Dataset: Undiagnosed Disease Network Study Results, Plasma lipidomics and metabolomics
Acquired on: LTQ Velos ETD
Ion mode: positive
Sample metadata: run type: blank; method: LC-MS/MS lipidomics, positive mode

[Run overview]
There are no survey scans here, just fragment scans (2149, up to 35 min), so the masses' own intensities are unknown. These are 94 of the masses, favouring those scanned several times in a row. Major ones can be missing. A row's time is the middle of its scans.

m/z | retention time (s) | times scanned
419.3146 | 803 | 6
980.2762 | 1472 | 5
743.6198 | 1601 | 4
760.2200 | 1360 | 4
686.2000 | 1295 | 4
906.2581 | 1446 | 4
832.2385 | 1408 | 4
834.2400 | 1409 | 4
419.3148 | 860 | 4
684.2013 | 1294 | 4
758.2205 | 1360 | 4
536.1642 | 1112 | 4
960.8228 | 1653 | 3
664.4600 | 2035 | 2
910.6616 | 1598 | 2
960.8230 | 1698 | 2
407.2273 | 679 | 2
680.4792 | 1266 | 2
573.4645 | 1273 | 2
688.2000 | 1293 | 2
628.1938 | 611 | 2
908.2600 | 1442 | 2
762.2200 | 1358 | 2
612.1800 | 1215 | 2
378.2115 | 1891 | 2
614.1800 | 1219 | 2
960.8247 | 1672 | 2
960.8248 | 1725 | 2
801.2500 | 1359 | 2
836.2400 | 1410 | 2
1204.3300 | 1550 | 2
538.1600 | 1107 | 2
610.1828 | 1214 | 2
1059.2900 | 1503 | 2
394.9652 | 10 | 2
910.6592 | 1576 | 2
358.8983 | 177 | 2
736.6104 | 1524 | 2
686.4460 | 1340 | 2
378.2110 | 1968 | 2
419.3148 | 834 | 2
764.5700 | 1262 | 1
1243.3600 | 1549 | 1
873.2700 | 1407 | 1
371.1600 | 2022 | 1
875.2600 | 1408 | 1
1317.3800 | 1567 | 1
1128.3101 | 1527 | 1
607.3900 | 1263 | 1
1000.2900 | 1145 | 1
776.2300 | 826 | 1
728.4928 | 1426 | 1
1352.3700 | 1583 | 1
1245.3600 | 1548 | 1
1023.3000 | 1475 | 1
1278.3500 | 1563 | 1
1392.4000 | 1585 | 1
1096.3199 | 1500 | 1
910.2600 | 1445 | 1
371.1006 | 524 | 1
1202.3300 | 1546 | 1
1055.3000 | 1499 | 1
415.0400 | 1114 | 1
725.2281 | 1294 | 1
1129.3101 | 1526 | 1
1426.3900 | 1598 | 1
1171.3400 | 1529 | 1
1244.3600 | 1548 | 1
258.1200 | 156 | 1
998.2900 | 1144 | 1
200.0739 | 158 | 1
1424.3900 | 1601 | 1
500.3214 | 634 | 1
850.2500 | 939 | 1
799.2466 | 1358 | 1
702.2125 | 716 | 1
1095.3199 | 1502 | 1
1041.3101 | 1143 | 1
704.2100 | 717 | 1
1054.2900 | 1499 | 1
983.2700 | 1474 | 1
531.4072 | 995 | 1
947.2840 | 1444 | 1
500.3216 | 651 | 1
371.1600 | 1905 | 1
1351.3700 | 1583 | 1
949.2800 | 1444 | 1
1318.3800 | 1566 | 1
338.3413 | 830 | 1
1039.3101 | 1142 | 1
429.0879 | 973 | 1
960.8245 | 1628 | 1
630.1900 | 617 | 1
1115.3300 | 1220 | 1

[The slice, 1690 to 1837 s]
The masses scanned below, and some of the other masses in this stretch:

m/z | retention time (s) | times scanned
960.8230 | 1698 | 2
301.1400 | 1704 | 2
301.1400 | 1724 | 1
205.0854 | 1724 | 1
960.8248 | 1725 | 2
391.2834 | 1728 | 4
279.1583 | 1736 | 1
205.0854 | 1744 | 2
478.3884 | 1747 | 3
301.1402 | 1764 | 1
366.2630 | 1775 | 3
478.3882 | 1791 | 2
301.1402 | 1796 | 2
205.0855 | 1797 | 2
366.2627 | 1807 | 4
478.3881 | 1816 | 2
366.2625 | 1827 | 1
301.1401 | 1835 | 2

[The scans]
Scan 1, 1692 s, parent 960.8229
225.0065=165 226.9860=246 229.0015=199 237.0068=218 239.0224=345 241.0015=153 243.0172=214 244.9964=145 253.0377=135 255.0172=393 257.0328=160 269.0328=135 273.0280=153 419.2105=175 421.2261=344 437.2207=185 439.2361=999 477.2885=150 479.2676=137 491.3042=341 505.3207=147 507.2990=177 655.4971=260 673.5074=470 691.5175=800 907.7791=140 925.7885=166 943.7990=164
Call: Losses from the precursor: NH3 to 943.7990, H2O + NH3 to 925.7885.

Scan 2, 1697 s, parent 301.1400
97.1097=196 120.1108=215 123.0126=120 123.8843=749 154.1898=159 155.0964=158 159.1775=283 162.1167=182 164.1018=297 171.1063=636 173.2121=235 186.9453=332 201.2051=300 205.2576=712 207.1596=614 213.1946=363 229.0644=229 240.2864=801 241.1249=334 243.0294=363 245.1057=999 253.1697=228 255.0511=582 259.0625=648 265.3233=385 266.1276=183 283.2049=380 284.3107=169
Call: Ion formula probably C16H22NaO4+. This scan alone may not settle the call. Some main peaks are unassigned, so the spectrum may be mixed.

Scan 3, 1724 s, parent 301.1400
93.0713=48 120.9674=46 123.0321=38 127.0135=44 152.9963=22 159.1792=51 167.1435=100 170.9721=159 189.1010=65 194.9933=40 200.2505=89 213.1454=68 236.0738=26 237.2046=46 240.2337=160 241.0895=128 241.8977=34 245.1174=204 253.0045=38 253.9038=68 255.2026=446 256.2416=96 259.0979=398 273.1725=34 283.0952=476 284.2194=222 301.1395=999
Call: Ion formula probably C16H22NaO4+. This scan alone may not settle the call.

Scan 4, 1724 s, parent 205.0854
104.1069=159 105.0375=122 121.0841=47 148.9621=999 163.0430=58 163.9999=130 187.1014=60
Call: Ion formula probably C12H13O3+. This scan alone may not settle the call. Some main peaks are unassigned, so the spectrum may be mixed.

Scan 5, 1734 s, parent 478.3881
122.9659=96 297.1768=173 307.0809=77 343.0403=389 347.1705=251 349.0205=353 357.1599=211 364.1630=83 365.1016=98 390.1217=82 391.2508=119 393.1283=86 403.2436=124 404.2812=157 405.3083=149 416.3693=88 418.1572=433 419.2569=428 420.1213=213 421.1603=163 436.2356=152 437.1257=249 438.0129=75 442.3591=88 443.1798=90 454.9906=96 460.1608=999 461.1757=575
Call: Ion formula probably C29H52NO4+. Some main peaks are unassigned, so the spectrum may be mixed.

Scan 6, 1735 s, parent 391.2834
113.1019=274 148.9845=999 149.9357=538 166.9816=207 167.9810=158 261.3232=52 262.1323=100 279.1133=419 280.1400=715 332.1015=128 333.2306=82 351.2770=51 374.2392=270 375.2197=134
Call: Ion formula probably C24H39O4+. This scan alone may not settle the call. Some main peaks are unassigned, so the spectrum may be mixed.

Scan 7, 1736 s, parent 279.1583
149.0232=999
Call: Ion C16H23O4+, likely [M+H]+ of C16H22O4; structure open. (p = 0.93). Likely class: Benzene and substituted derivatives.
Candidates for C16H22O4 [M+H]+, with the chance of each:
  Diisobutyl phthalate, CC(C)COC(=O)c1ccccc1C(=O)OCC(C)C (0.18)
  Octyl hydrogen phthalate, CCCCCCCCOC(=O)c1ccccc1C(=O)O (0.07)
  Dibutyl phthalate, CCCCOC(=O)c1ccccc1C(=O)OCCCC (0.06)
  other (0.69)
Peak formulas, by exact mass:
  149.0232 C8H5O3+ (C8H18O lost)

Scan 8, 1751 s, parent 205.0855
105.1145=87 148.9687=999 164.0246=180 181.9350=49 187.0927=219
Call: Ion formula probably C12H13O3+. This scan alone may not settle the call. Some main peaks are unassigned, so the spectrum may be mixed.

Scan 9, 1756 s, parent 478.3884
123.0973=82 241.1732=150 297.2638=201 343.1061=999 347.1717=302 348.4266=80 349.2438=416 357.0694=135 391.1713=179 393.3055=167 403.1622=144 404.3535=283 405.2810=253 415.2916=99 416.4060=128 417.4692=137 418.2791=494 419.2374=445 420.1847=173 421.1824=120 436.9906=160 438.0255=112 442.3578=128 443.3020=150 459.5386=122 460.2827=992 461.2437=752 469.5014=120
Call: Ion formula probably C29H52NO4+. Some main peaks are unassigned, so the spectrum may be mixed.

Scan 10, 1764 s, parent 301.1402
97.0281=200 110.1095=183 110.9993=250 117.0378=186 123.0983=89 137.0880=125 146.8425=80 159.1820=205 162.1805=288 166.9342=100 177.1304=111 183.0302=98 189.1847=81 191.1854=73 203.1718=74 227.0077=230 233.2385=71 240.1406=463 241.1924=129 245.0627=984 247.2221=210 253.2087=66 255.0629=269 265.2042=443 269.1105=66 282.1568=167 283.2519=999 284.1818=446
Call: Ion formula probably C16H22NaO4+. This scan alone may not settle the call.

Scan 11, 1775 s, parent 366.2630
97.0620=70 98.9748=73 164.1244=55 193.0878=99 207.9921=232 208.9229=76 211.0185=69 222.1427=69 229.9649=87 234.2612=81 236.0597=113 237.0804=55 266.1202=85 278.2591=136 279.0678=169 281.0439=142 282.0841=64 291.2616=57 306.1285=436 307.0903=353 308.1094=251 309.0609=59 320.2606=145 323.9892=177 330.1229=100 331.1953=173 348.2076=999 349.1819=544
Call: Ion formula probably C21H36NO4+. This scan alone may not settle the call. Some main peaks are unassigned, so the spectrum may be mixed.

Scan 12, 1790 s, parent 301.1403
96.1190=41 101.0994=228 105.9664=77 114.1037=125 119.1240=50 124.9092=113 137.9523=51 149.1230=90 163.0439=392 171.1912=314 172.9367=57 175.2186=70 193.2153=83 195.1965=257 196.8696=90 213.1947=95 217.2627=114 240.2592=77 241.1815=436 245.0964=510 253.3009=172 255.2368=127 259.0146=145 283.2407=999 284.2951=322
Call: Ion formula probably C16H22NaO4+. This scan alone may not settle the call.

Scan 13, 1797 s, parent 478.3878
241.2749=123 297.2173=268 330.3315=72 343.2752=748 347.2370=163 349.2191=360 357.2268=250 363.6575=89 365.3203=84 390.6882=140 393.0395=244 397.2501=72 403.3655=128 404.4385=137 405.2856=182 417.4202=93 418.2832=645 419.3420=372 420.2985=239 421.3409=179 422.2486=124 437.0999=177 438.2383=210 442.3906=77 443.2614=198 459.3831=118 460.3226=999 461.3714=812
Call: Ion formula probably C29H52NO4+. Some main peaks are unassigned, so the spectrum may be mixed.

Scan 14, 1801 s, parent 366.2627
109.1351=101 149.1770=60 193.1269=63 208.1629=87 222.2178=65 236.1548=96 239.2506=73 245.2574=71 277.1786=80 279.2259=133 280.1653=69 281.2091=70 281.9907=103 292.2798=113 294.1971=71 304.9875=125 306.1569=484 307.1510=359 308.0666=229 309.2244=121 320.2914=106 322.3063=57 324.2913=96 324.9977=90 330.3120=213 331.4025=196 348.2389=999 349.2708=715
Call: Ion formula probably C21H36NO4+. This scan alone may not settle the call. Some main peaks are unassigned, so the spectrum may be mixed.

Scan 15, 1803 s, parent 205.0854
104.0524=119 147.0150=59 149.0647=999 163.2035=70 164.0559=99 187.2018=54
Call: Ion formula probably C12H13O3+. This scan alone may not settle the call. Some main peaks are unassigned, so the spectrum may be mixed.

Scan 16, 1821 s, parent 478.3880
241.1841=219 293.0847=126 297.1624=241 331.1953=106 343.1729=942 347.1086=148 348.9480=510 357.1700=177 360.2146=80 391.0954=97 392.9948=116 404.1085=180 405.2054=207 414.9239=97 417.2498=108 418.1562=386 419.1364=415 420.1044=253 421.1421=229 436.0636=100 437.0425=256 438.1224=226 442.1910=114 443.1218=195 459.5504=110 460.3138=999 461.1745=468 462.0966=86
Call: Ion formula probably C29H52NO4+. Some main peaks are unassigned, so the spectrum may be mixed.

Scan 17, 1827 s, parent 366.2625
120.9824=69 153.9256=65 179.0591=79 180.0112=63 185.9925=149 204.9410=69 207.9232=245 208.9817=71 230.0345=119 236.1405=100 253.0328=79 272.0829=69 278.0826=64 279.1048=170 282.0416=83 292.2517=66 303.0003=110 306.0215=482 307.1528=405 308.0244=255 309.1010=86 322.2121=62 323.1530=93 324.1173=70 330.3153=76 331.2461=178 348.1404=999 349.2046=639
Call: Ion formula probably C21H36NO4+. This scan alone may not settle the call. Some main peaks are unassigned, so the spectrum may be mixed.

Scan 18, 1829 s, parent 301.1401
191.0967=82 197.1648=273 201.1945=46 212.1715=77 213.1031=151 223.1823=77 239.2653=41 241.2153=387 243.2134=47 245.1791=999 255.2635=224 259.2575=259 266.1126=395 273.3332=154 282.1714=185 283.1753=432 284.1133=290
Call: Ion formula probably C16H22NaO4+. This scan alone may not settle the call. Some main peaks are unassigned, so the spectrum may be mixed.

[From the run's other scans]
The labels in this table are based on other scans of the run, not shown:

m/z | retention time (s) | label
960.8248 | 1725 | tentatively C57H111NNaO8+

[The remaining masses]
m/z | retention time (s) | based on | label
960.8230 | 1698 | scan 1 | unlabelled
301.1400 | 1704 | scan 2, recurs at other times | tentatively C16H22NaO4+ (the spectrum may be mixed) (perhaps background, or a peak's tail)
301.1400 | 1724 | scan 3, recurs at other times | tentatively C16H22NaO4+ (perhaps background, or a peak's tail)
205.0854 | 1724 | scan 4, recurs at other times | tentatively C12H13O3+ (the spectrum may be mixed) (perhaps background, or a peak's tail)
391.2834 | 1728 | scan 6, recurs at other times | tentatively C24H39O4+ (the spectrum may be mixed) (perhaps background, or a peak's tail)
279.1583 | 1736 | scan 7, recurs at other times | probably C16H22O4 [M+H]+ (perhaps background, or a peak's tail)
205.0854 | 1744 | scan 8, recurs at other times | tentatively C12H13O3+ (the spectrum may be mixed) (perhaps background, or a peak's tail)
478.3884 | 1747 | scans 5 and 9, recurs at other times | tentatively C29H52NO4+ (the spectrum may be mixed) (perhaps background, or a peak's tail)
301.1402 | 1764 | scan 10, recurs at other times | tentatively C16H22NaO4+ (perhaps background, or a peak's tail)
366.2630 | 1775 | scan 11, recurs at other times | tentatively C21H36NO4+ (the spectrum may be mixed) (perhaps background, or a peak's tail)
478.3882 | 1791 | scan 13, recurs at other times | tentatively C29H52NO4+ (the spectrum may be mixed) (perhaps background, or a peak's tail)
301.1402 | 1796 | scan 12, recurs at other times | tentatively C16H22NaO4+ (perhaps background, or a peak's tail)
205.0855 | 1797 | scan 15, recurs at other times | tentatively C12H13O3+ (the spectrum may be mixed) (perhaps background, or a peak's tail)
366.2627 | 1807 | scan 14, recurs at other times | tentatively C21H36NO4+ (the spectrum may be mixed) (perhaps background, or a peak's tail)
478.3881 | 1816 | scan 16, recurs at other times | tentatively C29H52NO4+ (the spectrum may be mixed) (perhaps background, or a peak's tail)
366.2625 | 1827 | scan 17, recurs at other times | tentatively C21H36NO4+ (the spectrum may be mixed) (perhaps background, or a peak's tail)
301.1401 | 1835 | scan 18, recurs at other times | tentatively C16H22NaO4+ (the spectrum may be mixed) (perhaps background, or a peak's tail)